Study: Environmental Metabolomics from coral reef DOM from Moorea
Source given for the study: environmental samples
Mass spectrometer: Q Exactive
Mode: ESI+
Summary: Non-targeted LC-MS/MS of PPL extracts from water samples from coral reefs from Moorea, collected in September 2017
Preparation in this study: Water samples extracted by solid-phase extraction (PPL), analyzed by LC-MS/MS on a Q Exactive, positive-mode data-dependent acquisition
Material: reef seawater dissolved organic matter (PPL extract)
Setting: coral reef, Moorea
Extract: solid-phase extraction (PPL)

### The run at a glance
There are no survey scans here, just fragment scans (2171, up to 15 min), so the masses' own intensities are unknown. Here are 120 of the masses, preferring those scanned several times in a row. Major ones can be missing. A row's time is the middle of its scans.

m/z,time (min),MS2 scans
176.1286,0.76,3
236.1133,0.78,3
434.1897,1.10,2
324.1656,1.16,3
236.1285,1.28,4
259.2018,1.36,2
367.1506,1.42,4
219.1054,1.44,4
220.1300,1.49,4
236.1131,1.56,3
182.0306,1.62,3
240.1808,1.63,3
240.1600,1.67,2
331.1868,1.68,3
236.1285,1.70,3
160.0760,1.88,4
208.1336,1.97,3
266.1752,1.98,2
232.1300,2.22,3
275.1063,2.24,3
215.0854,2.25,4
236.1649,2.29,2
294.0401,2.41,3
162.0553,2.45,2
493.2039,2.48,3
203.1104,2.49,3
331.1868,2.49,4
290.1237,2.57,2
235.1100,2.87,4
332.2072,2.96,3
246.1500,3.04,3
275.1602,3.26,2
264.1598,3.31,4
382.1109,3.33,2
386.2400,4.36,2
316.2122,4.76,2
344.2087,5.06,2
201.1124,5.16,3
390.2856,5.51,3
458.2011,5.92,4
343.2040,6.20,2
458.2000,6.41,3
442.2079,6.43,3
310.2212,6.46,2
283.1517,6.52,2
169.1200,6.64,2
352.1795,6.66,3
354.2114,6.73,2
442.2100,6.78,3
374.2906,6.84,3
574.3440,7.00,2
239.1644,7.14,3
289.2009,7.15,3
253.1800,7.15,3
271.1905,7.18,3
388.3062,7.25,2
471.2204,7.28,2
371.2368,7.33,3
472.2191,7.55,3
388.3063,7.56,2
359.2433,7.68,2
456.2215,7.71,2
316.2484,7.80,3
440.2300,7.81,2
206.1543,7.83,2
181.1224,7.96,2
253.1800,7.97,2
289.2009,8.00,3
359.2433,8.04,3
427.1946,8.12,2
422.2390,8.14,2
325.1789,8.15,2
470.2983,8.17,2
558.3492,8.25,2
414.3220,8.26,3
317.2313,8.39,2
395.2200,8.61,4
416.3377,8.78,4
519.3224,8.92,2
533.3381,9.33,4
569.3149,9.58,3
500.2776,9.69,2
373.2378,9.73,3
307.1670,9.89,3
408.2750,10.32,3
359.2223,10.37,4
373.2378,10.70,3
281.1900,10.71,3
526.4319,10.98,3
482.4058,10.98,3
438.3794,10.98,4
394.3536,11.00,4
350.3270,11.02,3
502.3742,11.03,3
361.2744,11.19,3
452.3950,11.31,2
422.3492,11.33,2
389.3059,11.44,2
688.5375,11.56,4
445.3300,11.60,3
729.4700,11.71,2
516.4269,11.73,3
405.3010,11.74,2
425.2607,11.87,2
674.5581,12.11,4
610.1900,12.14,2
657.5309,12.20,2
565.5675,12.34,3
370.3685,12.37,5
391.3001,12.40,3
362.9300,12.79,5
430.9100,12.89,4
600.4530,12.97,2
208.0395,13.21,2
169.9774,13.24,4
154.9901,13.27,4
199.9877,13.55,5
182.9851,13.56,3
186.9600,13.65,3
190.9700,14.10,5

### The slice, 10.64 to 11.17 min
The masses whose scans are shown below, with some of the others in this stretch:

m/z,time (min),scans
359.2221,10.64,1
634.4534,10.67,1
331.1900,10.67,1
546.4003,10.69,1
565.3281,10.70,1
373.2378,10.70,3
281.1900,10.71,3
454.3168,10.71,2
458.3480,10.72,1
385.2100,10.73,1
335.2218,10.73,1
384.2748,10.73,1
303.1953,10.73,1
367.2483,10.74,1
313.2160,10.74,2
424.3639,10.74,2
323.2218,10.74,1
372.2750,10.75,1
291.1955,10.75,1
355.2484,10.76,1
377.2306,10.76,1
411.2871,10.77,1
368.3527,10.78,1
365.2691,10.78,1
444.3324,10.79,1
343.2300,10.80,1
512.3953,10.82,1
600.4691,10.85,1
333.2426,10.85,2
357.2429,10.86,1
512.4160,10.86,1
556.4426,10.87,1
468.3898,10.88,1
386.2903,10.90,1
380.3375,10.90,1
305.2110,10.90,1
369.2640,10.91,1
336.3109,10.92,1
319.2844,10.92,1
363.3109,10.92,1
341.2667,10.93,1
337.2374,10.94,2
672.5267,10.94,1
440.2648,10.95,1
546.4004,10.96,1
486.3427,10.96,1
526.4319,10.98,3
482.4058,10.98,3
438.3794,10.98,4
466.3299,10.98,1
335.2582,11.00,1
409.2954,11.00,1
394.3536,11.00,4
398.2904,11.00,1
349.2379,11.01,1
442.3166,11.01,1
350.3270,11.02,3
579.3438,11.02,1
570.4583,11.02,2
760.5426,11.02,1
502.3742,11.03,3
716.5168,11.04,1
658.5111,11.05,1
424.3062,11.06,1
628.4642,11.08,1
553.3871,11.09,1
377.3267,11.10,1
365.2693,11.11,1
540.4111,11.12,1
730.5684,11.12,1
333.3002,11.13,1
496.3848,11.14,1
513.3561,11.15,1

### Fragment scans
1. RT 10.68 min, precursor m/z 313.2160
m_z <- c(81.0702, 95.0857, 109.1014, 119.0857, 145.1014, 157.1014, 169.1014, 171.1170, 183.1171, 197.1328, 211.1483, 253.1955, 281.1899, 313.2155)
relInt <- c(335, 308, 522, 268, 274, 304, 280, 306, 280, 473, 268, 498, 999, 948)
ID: Ion formula C21H29O2+; adduct and structure open.
Annotated peaks: m/z 313.2155 precursor; m/z 281.1899 C20H25O+ (loss of CH4O); m/z 253.1955 C19H25+ (loss of C2H4O2); m/z 211.1483 C16H19+; m/z 197.1328 C15H17+; m/z 183.1171 C14H15+; m/z 171.1170 C13H15+; m/z 169.1014 C13H13+; m/z 157.1014 C12H13+; m/z 145.1014 C11H13+; m/z 119.0857 C9H11+; m/z 109.1014 C8H13+; m/z 95.0857 C7H11+; m/z 81.0702 C6H9+

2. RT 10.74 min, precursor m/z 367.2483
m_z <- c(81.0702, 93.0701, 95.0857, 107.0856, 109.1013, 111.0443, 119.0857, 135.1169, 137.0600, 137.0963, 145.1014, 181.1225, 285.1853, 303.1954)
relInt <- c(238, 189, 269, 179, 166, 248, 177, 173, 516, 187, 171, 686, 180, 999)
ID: Ion formula C21H35O5+; adduct and structure open.
Annotated peaks: m/z 303.1954 C19H27O3+; m/z 285.1853 C19H25O2+; m/z 181.1225 C11H17O2+; m/z 145.1014 C11H13+; m/z 137.0963 C9H13O+; m/z 137.0600 C8H9O2+; m/z 135.1169 C10H15+; m/z 119.0857 C9H11+; m/z 111.0443 C6H7O2+; m/z 109.1013 C8H13+; m/z 107.0856 C8H11+; m/z 95.0857 C7H11+; m/z 93.0701 C7H9+; m/z 81.0702 C6H9+

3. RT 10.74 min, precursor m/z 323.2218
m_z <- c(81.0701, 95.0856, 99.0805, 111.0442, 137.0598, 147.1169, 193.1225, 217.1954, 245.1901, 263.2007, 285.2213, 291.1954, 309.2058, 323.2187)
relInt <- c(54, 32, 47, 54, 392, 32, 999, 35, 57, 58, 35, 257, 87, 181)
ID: Ion C19H31O4+, likely [M+H]+ of C19H30O4; structure open.
Annotated peaks: m/z 323.2187 precursor; m/z 309.2058 C18H29O4+ (loss of CH2); m/z 291.1954 C18H27O3+ (loss of CH4O); m/z 263.2007 C17H27O2+ (loss of C2H4O2); m/z 245.1901 C17H25O+ (loss of C2H6O3); m/z 193.1225 C12H17O2+; m/z 137.0598 C8H9O2+; m/z 111.0442 C6H7O2+; m/z 99.0805 C6H11O+; m/z 81.0701 C6H9+

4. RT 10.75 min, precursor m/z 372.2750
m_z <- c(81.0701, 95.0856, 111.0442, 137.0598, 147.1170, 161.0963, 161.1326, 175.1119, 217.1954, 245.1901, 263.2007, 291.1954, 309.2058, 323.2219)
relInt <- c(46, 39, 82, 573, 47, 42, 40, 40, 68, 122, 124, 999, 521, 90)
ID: Ion C20H38NO5+, likely [M+NH4]+ of C20H34O5; structure open.
Annotated peaks: m/z 323.2219 C19H31O4+; m/z 309.2058 C18H29O4+; m/z 291.1954 C18H27O3+; m/z 263.2007 C17H27O2+; m/z 245.1901 C17H25O+; m/z 175.1119 C12H15O+; m/z 161.0963 C11H13O+; m/z 147.1170 C11H15+; m/z 137.0598 C8H9O2+; m/z 111.0442 C6H7O2+; m/z 81.0701 C6H9+

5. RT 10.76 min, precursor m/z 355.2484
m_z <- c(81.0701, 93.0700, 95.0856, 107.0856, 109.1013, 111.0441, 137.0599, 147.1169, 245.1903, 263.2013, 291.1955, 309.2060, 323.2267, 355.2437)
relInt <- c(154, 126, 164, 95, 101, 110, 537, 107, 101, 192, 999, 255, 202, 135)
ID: Comes out with scan 4, and together they fit one molecule, C20H34O5, as [M+NH4]+ there and [M+H]+ here. The ion is then C20H35O5+.
Annotated peaks: m/z 309.2060 C18H29O4+ (loss of C2H6O); m/z 291.1955 C18H27O3+; m/z 263.2013 C17H27O2+ (loss of C3H8O3); m/z 245.1903 C17H25O+; m/z 147.1169 C11H15+; m/z 137.0599 C8H9O2+; m/z 111.0441 C6H7O2+; m/z 109.1013 C8H13+; m/z 107.0856 C8H11+; m/z 95.0856 C7H11+; m/z 93.0700 C7H9+; m/z 81.0701 C6H9+

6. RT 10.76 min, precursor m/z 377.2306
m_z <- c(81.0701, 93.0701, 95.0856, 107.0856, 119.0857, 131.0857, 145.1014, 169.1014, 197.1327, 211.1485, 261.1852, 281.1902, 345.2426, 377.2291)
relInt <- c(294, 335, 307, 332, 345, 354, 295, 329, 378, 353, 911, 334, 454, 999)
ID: Elutes with scan 4, and the two masses fit one molecule, C20H34O5, as [M+NH4]+ there and [M+Na]+ here. That would make the ion C20H34NaO5+.
Annotated peaks: m/z 377.2291 precursor; m/z 281.1902 C20H25O+; m/z 261.1852 C17H25O2+; m/z 197.1327 C15H17+; m/z 169.1014 C13H13+; m/z 145.1014 C11H13+; m/z 131.0857 C10H11+; m/z 119.0857 C9H11+; m/z 107.0856 C8H11+; m/z 95.0856 C7H11+; m/z 93.0701 C7H9+; m/z 81.0701 C6H9+

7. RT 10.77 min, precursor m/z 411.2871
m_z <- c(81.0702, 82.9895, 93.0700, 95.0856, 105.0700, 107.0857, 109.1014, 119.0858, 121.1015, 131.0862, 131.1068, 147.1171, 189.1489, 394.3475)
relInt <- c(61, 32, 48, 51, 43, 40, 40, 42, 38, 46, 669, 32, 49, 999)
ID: Tentative composition C25H40NaO3+. This ion alone may not settle the call.

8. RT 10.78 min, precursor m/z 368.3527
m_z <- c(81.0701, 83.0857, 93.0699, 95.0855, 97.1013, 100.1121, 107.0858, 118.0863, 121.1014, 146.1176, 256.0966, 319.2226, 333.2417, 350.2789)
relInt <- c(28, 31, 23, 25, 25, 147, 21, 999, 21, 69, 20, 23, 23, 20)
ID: Tentative composition C23H46NO2+. The call may need more than this one scan.
Annotated peaks: m/z 146.1176 C7H16NO2+; m/z 118.0863 C5H12NO2+; m/z 100.1121 C6H14N+

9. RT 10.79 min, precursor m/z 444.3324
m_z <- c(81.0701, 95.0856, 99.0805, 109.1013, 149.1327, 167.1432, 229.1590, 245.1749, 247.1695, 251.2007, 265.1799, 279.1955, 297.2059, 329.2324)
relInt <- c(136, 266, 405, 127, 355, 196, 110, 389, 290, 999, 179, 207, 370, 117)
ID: Ion formula C24H46NO6+; adduct and structure open. This scan alone may not settle the call.
Annotated peaks: m/z 329.2324 C18H33O5+; m/z 297.2059 C17H29O4+; m/z 251.2007 C16H27O2+; m/z 245.1749 C13H25O4+; m/z 229.1590 C16H21O+; m/z 167.1432 C11H19O+; m/z 149.1327 C11H17+; m/z 109.1013 C8H13+; m/z 99.0805 C6H11O+; m/z 95.0856 C7H11+; m/z 81.0701 C6H9+

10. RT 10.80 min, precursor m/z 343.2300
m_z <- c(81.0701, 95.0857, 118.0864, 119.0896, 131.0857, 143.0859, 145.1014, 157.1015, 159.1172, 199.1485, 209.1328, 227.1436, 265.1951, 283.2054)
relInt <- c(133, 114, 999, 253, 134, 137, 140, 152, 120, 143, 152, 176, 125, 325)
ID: Fragments with one fitting formula: 143.0859 C11H11+, 131.0857 C10H11+, 118.0864 C5H12NO2+, 95.0857 C7H11+, 81.0701 C6H9+. Formula: undetermined. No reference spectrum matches.

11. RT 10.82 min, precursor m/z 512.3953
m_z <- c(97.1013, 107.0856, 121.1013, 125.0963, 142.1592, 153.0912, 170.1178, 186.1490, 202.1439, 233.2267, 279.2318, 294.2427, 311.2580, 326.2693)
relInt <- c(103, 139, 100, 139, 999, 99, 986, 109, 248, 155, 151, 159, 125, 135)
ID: Ion formula C29H54NO6+; adduct and structure open.
Annotated peaks: m/z 326.2693 C19H36NO3+; m/z 311.2580 C19H35O3+; m/z 294.2427 C18H32NO2+; m/z 279.2318 C18H31O2+; m/z 233.2267 C17H29+; m/z 202.1439 C10H20NO3+; m/z 186.1490 C10H20NO2+; m/z 170.1178 C9H16NO2+; m/z 153.0912 C9H13O2+; m/z 142.1592 C9H20N+; m/z 125.0963 C8H13O+; m/z 121.1013 C9H13+; m/z 107.0856 C8H11+; m/z 97.1013 C7H13+

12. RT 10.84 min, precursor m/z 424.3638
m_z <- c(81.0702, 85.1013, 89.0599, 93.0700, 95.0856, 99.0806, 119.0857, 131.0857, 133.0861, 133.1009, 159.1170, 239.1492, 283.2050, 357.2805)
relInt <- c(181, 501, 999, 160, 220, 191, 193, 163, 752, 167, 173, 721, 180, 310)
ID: Likely Laureth-5, CCCCCCCCCCCCOCCOCCOCCOCCOCCO or a close isomer (C22H46O6, [M+NH4]+). Likely class: Organooxygen compounds.
Annotated peaks: m/z 239.1492 C10H23O6+; m/z 159.1170 C12H15+; m/z 133.1009 C10H13+; m/z 131.0857 C10H11+; m/z 119.0857 C9H11+; m/z 99.0806 C6H11O+; m/z 95.0856 C7H11+; m/z 93.0700 C7H9+; m/z 85.1013 C6H13+; m/z 81.0702 C6H9+
Chance of each structure for C22H46O6 [M+NH4]+: Laureth-5, CCCCCCCCCCCCOCCOCCOCCOCCOCCO: 43%; CCCCCCC(C)CCCCOCCOCCOCCOCCOCCO: 3%; not listed: 54%

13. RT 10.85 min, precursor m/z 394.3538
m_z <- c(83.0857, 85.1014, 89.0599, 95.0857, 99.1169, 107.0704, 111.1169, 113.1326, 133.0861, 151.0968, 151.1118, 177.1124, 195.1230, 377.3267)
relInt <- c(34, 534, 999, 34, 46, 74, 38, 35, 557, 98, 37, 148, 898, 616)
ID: Neutral losses: NH3 to 377.3267. Fragments with one fitting formula: 151.0968 C6H15O4+, 133.0861 C6H13O3+, 107.0704 C4H11O3+, 89.0599 C4H9O2+, 85.1014 C6H13+. Formula: undetermined. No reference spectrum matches.

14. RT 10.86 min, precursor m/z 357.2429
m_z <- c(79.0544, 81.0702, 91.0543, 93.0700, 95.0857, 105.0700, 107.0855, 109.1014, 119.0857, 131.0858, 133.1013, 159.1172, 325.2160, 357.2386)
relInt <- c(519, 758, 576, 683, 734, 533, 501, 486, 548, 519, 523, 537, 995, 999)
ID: Ion formula C23H33O3+; adduct and structure open.
Annotated peaks: m/z 357.2386 precursor; m/z 325.2160 C22H29O2+ (loss of CH4O); m/z 159.1172 C12H15+; m/z 133.1013 C10H13+; m/z 131.0858 C10H11+; m/z 119.0857 C9H11+; m/z 109.1014 C8H13+; m/z 107.0855 C8H11+; m/z 105.0700 C8H9+; m/z 95.0857 C7H11+; m/z 93.0700 C7H9+; m/z 91.0543 C7H7+; m/z 81.0702 C6H9+; m/z 79.0544 C6H7+

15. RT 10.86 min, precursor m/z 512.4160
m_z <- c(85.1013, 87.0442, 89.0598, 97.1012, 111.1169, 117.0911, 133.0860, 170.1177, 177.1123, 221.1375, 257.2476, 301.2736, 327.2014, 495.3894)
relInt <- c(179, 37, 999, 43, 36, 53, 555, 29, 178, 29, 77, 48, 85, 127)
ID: Likely Dodecylheptaglycol, CCCCCCCCCCCCOCCOCCOCCOCCOCCOCCOCCO or a close isomer (C26H54O8, [M+NH4]+). Likely class: Organooxygen compounds.
Annotated peaks: m/z 495.3894 C26H55O8+ (loss of NH3); m/z 327.2014 C14H31O8+; m/z 257.2476 C16H33O2+; m/z 177.1123 C8H17O4+; m/z 133.0860 C6H13O3+; m/z 117.0911 C6H13O2+; m/z 97.1012 C7H13+; m/z 89.0598 C4H9O2+; m/z 85.1013 C6H13+

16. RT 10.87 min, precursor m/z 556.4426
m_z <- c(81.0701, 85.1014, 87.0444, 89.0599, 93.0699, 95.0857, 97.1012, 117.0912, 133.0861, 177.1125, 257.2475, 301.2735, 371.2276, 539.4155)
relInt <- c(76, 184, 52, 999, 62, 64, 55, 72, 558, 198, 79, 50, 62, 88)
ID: [M+NH4]+ of C28H58O9; a weak lead is Octaethylene glycol monododecyl ether, CCCCCCCCCCCCOCCOCCOCCOCCOCCOCCOCCOCCO or something close to it.
Annotated peaks: m/z 539.4155 C28H59O9+ (loss of NH3); m/z 371.2276 C16H35O9+; m/z 301.2735 C18H37O3+; m/z 257.2475 C16H33O2+; m/z 177.1125 C8H17O4+; m/z 133.0861 C6H13O3+; m/z 117.0912 C6H13O2+; m/z 97.1012 C7H13+; m/z 95.0857 C7H11+; m/z 93.0699 C7H9+; m/z 89.0599 C4H9O2+; m/z 87.0444 C4H7O2+; m/z 85.1014 C6H13+; m/z 81.0701 C6H9+

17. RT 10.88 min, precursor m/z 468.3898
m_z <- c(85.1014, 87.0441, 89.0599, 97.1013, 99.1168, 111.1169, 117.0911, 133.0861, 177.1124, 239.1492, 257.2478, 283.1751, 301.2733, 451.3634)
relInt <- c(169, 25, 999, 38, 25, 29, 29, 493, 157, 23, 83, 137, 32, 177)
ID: Ion C24H54NO7+, likely [M+NH4]+ of C24H50O7; structure open. Likely class: Organooxygen compounds.
Annotated peaks: m/z 451.3634 C24H51O7+ (loss of NH3); m/z 283.1751 C12H27O7+; m/z 257.2478 C16H33O2+; m/z 85.1014 C6H13+
Chance of each structure for C24H50O7 [M+NH4]+: Hexaethylene glycol monododecyl ether, CCCCCCCCCCCCOCCOCCOCCOCCOCCOCCO: 38%; CCCCCCCCCCC(C)OCCOCCOCCOCCOCCOCCO (in silico): 5%; not listed: 57%

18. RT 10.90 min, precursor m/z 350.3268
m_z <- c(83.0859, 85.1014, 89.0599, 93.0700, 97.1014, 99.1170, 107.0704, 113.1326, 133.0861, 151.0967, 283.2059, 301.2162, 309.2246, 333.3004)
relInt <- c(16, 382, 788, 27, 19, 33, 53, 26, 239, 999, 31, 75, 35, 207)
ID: [M+NH4]+ of C19H40O4; a weak lead is 2-[2-(2-tridecoxyethoxy)ethoxy]ethanol, CCCCCCCCCCCCCOCCOCCOCCO or something close to it. Likely class: Organooxygen compounds.
Annotated peaks: m/z 333.3004 C19H41O4+ (loss of NH3); m/z 151.0967 C6H15O4+; m/z 107.0704 C4H11O3+; m/z 85.1014 C6H13+

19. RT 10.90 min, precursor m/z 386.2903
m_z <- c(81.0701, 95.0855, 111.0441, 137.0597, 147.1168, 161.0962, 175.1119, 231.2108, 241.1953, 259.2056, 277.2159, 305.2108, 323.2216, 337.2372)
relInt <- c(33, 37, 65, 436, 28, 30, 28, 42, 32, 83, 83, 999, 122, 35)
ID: Tentative composition C21H40NO5+.
Annotated peaks: m/z 323.2216 C19H31O4+; m/z 305.2108 C19H29O3+; m/z 277.2159 C18H29O2+; m/z 259.2056 C18H27O+; m/z 137.0597 C8H9O2+; m/z 111.0441 C6H7O2+
Chance of each structure for C21H36O5 [M+NH4]+: CCOC1(CCCCCCCCCCCCC(=O)O)OC(=O)C(C)=C1C: 15%; COC(=O)CCCCCCCCCCCCC1(OC)OC(=O)C(C)=C1C (in silico): 9%; CCOC(=O)CCCCCCCCCCCCC1(O)OC(=O)C(C)=C1C: 5%; not listed: 71%

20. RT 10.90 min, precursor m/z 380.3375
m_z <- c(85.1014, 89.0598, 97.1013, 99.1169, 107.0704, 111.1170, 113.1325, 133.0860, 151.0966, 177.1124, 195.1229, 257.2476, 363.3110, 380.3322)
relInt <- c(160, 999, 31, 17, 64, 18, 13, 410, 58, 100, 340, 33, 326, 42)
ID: Likely 3,6,9,12-Tetraoxatetracosan-1-ol, CCCCCCCCCCCCOCCOCCOCCOCCO or a close isomer (C20H42O5, [M+NH4]+). Likely class: Organooxygen compounds.
Annotated peaks: m/z 363.3110 C20H43O5+ (loss of NH3); m/z 195.1229 C8H19O5+; m/z 151.0966 C6H15O4+; m/z 107.0704 C4H11O3+; m/z 85.1014 C6H13+

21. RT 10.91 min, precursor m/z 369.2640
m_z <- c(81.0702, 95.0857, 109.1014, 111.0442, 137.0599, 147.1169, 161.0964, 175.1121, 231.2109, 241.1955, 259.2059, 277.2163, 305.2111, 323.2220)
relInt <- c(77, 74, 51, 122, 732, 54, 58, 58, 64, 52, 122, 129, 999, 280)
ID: Ion formula C21H37O5+; adduct and structure open.
Annotated peaks: m/z 323.2220 C19H31O4+ (loss of C2H6O); m/z 305.2111 C19H29O3+; m/z 277.2163 C18H29O2+ (loss of C3H8O3); m/z 259.2059 C18H27O+; m/z 241.1955 C18H25+; m/z 231.2109 C17H27+; m/z 175.1121 C12H15O+; m/z 161.0964 C11H13O+; m/z 147.1169 C11H15+; m/z 137.0599 C8H9O2+; m/z 111.0442 C6H7O2+; m/z 109.1014 C8H13+; m/z 95.0857 C7H11+; m/z 81.0702 C6H9+

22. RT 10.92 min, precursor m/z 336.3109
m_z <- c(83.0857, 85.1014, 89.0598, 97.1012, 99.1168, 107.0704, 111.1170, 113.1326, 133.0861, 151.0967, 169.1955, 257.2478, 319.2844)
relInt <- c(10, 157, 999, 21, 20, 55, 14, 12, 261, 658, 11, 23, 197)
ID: Likely Triethylene Glycol Monododecyl Ether, CCCCCCCCCCCCOCCOCCOCCO or a close isomer (C18H38O4, [M+NH4]+). Likely class: Organooxygen compounds.
Annotated peaks: m/z 319.2844 C18H39O4+ (loss of NH3); m/z 151.0967 C6H15O4+; m/z 107.0704 C4H11O3+; m/z 85.1014 C6H13+

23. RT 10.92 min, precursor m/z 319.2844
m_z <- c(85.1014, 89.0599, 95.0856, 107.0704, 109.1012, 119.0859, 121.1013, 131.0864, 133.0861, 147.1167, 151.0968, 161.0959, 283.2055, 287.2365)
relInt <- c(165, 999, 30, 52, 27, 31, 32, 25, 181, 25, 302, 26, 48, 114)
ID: Appears at about the same time as scan 22, and together they fit one molecule, C18H38O4, as [M+NH4]+ there and [M+H]+ here. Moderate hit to Triethylene Glycol Monododecyl Ether, CCCCCCCCCCCCOCCOCCOCCO; C18H38O4 as [M+H]+. The formula is firmer than the structure. Branching and double-bond position are not determined by this spectrum.
Annotated peaks: m/z 151.0968 C6H15O4+; m/z 107.0704 C4H11O3+; m/z 85.1014 C6H13+

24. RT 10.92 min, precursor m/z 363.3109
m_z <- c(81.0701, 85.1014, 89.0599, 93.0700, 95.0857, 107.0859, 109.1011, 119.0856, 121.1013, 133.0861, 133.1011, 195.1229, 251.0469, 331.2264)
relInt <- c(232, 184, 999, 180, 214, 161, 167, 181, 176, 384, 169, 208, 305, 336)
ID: Appears at about the same time as scan 20, and the two masses fit one molecule, C20H42O5, as [M+NH4]+ there and [M+H]+ here. Likely 3,6,9,12-Tetraoxatetracosan-1-ol, CCCCCCCCCCCCOCCOCCOCCOCCO or a close isomer (C20H42O5, [M+H]+). Likely class: Organooxygen compounds.
Annotated peaks: m/z 195.1229 C8H19O5+; m/z 133.1011 C10H13+; m/z 121.1013 C9H13+; m/z 119.0856 C9H11+; m/z 109.1011 C8H13+; m/z 107.0859 C8H11+; m/z 95.0857 C7H11+; m/z 93.0700 C7H9+; m/z 85.1014 C6H13+; m/z 81.0701 C6H9+
Chance of each structure for C20H42O5 [M+H]+: 3,6,9,12-Tetraoxatetracosan-1-ol, CCCCCCCCCCCCOCCOCCOCCOCCO: 21%; not listed: 79%

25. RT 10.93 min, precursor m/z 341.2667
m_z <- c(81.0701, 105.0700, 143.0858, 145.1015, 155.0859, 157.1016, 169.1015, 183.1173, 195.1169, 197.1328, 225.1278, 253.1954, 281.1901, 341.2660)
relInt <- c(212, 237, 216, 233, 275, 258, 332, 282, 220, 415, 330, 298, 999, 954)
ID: Comes out with scan 22, and together they fit one molecule, C18H38O4, as [M+NH4]+ there and [M+Na]+ here. The ion is then C18H38NaO4+.

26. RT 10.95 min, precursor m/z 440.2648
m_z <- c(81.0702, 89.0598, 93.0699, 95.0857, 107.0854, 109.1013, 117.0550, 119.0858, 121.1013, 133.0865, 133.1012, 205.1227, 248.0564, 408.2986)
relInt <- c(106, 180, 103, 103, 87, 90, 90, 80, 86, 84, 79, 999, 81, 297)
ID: Tentative composition C23H38NO7+.
Annotated peaks: m/z 205.1227 C13H17O2+; m/z 133.1012 C10H13+; m/z 133.0865 C6H13O3+; m/z 121.1013 C9H13+; m/z 119.0858 C9H11+; m/z 117.0550 C5H9O3+; m/z 109.1013 C8H13+; m/z 107.0854 C8H11+; m/z 95.0857 C7H11+; m/z 93.0699 C7H9+; m/z 89.0598 C4H9O2+; m/z 81.0702 C6H9+

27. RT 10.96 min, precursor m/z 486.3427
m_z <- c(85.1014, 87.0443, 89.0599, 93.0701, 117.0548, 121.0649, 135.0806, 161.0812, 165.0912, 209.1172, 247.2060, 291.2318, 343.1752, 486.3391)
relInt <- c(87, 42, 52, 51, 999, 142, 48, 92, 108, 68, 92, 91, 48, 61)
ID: [M+NH4]+ of C26H44O7; a weak lead is CCCCCCCCCc1ccc(OCCOCCOCCOCCOCC(=O)OC)cc1 or something close to it.
Annotated peaks: m/z 486.3391 precursor; m/z 343.1752 C17H27O7+; m/z 291.2318 C19H31O2+; m/z 247.2060 C17H27O+; m/z 209.1172 C12H17O3+; m/z 165.0912 C10H13O2+; m/z 161.0812 C7H13O4+; m/z 135.0806 C9H11O+; m/z 121.0649 C8H9O+; m/z 117.0548 C5H9O3+; m/z 93.0701 C7H9+; m/z 87.0443 C4H7O2+; m/z 85.1014 C6H13+

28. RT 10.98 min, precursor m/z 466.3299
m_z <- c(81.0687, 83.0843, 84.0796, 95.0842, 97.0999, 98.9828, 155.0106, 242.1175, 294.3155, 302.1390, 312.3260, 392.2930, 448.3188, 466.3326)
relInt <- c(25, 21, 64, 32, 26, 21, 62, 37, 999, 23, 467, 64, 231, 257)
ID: Ion C23H49NO6P+, likely [M+H]+ of C23H48NO6P; structure open. Likely class: Glycerophospholipids.
Annotated peaks: m/z 466.3326 precursor; m/z 448.3188 C23H47NO5P+ (loss of H2O); m/z 392.2930 C20H43NO4P+ (loss of C3H6O2); m/z 312.3260 C20H42NO+; m/z 294.3155 C20H40N+; m/z 155.0106 C3H8O5P+

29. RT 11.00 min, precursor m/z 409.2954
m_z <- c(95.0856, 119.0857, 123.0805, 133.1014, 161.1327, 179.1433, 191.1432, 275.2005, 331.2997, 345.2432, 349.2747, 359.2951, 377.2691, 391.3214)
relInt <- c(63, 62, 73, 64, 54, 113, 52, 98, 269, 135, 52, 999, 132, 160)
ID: Ion C24H41O5+, likely [M+H]+ of C24H40O5; structure open.

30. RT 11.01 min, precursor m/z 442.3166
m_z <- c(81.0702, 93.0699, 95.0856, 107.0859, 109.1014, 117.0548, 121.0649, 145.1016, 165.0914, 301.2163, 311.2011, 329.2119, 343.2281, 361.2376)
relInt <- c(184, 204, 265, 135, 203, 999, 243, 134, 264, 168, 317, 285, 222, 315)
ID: Tentative composition C24H44NO6+.
Annotated peaks: m/z 361.2376 C22H33O4+; m/z 343.2281 C22H31O3+; m/z 329.2119 C21H29O3+; m/z 311.2011 C21H27O2+; m/z 165.0914 C10H13O2+; m/z 145.1016 C11H13+; m/z 121.0649 C8H9O+; m/z 117.0548 C5H9O3+; m/z 109.1014 C8H13+; m/z 107.0859 C8H11+; m/z 95.0856 C7H11+; m/z 93.0699 C7H9+; m/z 81.0702 C6H9+

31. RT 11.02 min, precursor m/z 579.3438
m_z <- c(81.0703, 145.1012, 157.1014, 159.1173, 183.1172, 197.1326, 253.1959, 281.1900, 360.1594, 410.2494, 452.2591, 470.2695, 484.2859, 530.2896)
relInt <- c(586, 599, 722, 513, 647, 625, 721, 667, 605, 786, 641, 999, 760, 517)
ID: Tentative formulas, best first: C34H47N2O6+ 0.54. If C34H47N2O6+: fragment formulas: 530.2896 C33H40NO5+, 484.2859 C32H38NO3+, 470.2695 C31H36NO3+, 452.2591 C31H34NO2+, 360.1594 C23H22NO3+, 281.1900 C20H25O+, 253.1959 C19H25+, 197.1326 C15H17+, 183.1172 C14H15+, 159.1173 C12H15+, 157.1014 C12H13+, 145.1012 C11H13+, 81.0703 C6H9+. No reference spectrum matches.

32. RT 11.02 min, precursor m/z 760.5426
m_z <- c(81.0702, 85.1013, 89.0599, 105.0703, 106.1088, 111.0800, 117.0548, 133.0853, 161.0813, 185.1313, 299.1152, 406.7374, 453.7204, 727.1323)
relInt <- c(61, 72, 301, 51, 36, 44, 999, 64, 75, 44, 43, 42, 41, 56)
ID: Ion C37H78NO14+, likely [M+NH4]+ of C37H74O14; structure open.
Annotated peaks: m/z 161.0813 C7H13O4+; m/z 133.0853 C6H13O3+; m/z 117.0548 C5H9O3+; m/z 111.0800 C7H11O+; m/z 105.0703 C8H9+; m/z 89.0599 C4H9O2+; m/z 85.1013 C6H13+; m/z 81.0702 C6H9+
Chance of each structure for C37H74O14 [M+NH4]+: CCCCCCCCCCCCOCCOCCOCCOCCOCCOCCOCCOCCOCCOCCOCCOCC(=O)OC: 31%; not listed: 69%

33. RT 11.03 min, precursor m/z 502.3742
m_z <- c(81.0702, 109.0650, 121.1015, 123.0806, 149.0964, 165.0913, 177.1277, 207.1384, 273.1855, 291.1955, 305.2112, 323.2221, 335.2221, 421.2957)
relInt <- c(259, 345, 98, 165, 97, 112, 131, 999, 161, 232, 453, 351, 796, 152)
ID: Ion C27H52NO7+, likely [M+NH4]+ of C27H48O7; structure open. This scan alone may not settle the call.
Annotated peaks: m/z 421.2957 C25H41O5+; m/z 273.1855 C18H25O2+; m/z 207.1384 C13H19O2+; m/z 177.1277 C12H17O+; m/z 165.0913 C10H13O2+; m/z 149.0964 C10H13O+; m/z 123.0806 C8H11O+; m/z 121.1015 C9H13+; m/z 109.0650 C7H9O+; m/z 81.0702 C6H9+

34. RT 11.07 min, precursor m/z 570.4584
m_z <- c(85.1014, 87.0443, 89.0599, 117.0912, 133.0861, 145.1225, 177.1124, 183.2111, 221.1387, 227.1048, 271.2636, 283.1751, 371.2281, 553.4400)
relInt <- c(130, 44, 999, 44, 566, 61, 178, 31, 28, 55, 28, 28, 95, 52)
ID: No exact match. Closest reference: Polidocanol, CCCCCCCCCCCCOCCOCCOCCOCCOCCOCCOCCOCCOCCO ([M+NH4]+ 600.4681), shifted by -30.0106 (-CH2O). Formula C29H60O9, [M+NH4]+. Treat the relationship as a lead only.
Annotated peaks: m/z 371.2281 C16H35O9+; m/z 283.1751 C12H27O7+; m/z 271.2636 C17H35O2+; m/z 221.1387 C10H21O5+; m/z 183.2111 C13H27+; m/z 177.1124 C8H17O4+; m/z 133.0861 C6H13O3+; m/z 117.0912 C6H13O2+; m/z 89.0599 C4H9O2+; m/z 87.0443 C4H7O2+; m/z 85.1014 C6H13+

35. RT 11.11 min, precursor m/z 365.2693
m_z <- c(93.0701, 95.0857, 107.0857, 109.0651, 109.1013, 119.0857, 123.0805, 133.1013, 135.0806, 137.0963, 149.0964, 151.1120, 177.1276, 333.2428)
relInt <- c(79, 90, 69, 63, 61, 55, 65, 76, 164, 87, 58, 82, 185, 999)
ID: Ion formula C22H37O4+; adduct and structure open.
Annotated peaks: m/z 333.2428 C21H33O3+ (loss of CH4O); m/z 177.1276 C12H17O+; m/z 151.1120 C10H15O+; m/z 149.0964 C10H13O+; m/z 137.0963 C9H13O+; m/z 135.0806 C9H11O+; m/z 133.1013 C10H13+; m/z 123.0805 C8H11O+; m/z 119.0857 C9H11+; m/z 109.1013 C8H13+; m/z 109.0651 C7H9O+; m/z 107.0857 C8H11+; m/z 95.0857 C7H11+; m/z 93.0701 C7H9+

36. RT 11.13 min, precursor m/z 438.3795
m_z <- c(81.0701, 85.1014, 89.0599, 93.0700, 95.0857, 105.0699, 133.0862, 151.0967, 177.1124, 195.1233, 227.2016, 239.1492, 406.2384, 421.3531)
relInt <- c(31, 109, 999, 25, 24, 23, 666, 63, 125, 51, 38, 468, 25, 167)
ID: Ion C23H52NO6+, likely [M+NH4]+ of C23H48O6; structure open. Likely class: Organooxygen compounds.
Annotated peaks: m/z 421.3531 C23H49O6+ (loss of NH3); m/z 239.1492 C10H23O6+; m/z 195.1233 C8H19O5+; m/z 151.0967 C6H15O4+; m/z 85.1014 C6H13+

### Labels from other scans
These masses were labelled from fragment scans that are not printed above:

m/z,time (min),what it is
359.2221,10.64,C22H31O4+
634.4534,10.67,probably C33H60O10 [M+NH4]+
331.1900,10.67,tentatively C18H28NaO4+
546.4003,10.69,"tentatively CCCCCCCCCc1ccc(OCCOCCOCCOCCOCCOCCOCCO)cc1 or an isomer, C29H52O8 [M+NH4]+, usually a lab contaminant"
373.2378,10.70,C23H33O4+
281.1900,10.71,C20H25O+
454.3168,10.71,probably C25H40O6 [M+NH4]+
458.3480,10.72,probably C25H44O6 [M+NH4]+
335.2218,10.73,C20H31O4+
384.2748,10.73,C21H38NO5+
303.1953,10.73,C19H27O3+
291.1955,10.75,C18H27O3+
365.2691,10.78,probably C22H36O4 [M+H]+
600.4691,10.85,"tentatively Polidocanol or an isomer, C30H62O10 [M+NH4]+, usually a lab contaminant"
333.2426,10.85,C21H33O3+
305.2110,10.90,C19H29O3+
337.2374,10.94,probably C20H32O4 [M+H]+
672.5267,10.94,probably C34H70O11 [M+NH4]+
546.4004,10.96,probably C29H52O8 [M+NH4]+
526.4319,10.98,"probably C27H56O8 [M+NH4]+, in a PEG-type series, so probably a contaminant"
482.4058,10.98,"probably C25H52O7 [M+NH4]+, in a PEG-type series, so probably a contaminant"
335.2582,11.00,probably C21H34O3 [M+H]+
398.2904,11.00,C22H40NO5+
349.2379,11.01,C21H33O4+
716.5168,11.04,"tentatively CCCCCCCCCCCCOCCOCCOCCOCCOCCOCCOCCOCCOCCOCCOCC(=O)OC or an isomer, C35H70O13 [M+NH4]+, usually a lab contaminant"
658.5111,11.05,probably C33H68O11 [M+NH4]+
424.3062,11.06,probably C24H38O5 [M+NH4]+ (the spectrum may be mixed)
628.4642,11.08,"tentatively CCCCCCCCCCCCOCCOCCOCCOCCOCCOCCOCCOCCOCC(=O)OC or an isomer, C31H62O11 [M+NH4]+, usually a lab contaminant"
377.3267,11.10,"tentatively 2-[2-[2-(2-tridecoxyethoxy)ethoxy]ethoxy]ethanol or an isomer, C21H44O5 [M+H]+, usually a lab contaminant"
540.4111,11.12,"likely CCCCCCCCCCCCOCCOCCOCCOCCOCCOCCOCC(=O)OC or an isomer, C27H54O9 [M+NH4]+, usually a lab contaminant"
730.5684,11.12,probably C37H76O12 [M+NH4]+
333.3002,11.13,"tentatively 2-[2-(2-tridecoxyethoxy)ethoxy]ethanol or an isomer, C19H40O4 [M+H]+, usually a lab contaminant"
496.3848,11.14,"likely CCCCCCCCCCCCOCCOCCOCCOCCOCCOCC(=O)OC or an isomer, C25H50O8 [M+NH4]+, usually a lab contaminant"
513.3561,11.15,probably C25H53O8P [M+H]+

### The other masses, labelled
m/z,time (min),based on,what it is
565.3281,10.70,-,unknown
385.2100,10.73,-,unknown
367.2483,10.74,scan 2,C21H35O5+
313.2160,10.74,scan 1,C21H29O2+
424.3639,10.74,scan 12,"likely Laureth-5 or an isomer, C22H46O6 [M+NH4]+, usually a lab contaminant"
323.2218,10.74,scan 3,probably C19H30O4 [M+H]+
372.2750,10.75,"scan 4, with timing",probably [M+NH4]+ of the molecule that gives 355.2484 (C20H34O5)
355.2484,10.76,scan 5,probably C20H34O5 [M+H]+
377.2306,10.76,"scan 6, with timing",probably [M+Na]+ of the molecule that gives 355.2484 (C20H34O5)
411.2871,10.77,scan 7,tentatively C25H40NaO3+
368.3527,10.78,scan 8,tentatively C23H46NO2+
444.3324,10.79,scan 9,probably C24H46NO6+
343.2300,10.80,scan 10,unknown
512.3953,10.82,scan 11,C29H54NO6+
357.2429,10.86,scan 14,C23H33O3+
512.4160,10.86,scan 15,"likely Dodecylheptaglycol or an isomer, C26H54O8 [M+NH4]+, usually a lab contaminant"
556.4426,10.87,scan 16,"tentatively Octaethylene glycol monododecyl ether or an isomer, C28H58O9 [M+NH4]+, usually a lab contaminant"
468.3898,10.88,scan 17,"probably C24H50O7 [M+NH4]+, in a PEG-type series, so probably a contaminant"
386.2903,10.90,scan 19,tentatively C21H40NO5+
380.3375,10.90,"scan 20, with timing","probably [M+NH4]+ of the molecule that gives 363.3109 (likely 3,6,9,12-Tetraoxatetracosan-1-ol or an isomer), usually a lab contaminant"
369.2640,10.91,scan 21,C21H37O5+
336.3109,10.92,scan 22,"likely Triethylene Glycol Monododecyl Ether or an isomer, C18H38O4 [M+NH4]+, usually a lab contaminant"
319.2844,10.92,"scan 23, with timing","probably [M+H]+ of the molecule that gives 336.3109 (likely Triethylene Glycol Monododecyl Ether or an isomer), usually a lab contaminant"
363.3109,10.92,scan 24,"likely 3,6,9,12-Tetraoxatetracosan-1-ol or an isomer, C20H42O5 [M+H]+, usually a lab contaminant"
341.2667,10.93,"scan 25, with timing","probably [M+Na]+ of the molecule that gives 336.3109 (likely Triethylene Glycol Monododecyl Ether or an isomer), usually a lab contaminant"
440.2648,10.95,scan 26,tentatively C23H38NO7+
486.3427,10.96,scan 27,"tentatively CCCCCCCCCc1ccc(OCCOCCOCCOCCOCC(=O)OC)cc1 or an isomer, C26H44O7 [M+NH4]+, usually a lab contaminant"
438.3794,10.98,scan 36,"probably C23H48O6 [M+NH4]+, in a PEG-type series, so probably a contaminant"
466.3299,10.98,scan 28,probably C23H48NO6P [M+H]+
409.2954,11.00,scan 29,probably C24H40O5 [M+H]+
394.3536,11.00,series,"probably a PEG-type polymer or detergent, one of a series with steps of C2H4O"
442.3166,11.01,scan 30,tentatively C24H44NO6+
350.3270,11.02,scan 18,"tentatively 2-[2-(2-tridecoxyethoxy)ethoxy]ethanol or an isomer, C19H40O4 [M+NH4]+, usually a lab contaminant"
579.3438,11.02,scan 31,unknown
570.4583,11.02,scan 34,"probably C29H60O9 [M+NH4]+, in a PEG-type series, so probably a contaminant"
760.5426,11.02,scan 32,probably C37H74O14 [M+NH4]+
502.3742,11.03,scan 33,probably C27H48O7 [M+NH4]+
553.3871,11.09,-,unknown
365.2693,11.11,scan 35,C22H37O4+

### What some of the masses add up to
- At 10.76 min, 3 masses probably come from one molecule, C20H34O5: 355.2484 [M+H]+, 377.2306 [M+Na]+ and 372.2750 [M+NH4]+.
- At 10.92 min, 3 masses probably come from one molecule, likely Triethylene Glycol Monododecyl Ether or an isomer (C18H38O4), usually a lab contaminant: 336.3109 [M+NH4]+, 319.2844 [M+H]+ and 341.2667 [M+Na]+.
- At 10.92 min, 2 masses probably come from one molecule, likely 3,6,9,12-Tetraoxatetracosan-1-ol or an isomer (C20H42O5), usually a lab contaminant: 363.3109 [M+H]+ and 380.3375 [M+NH4]+.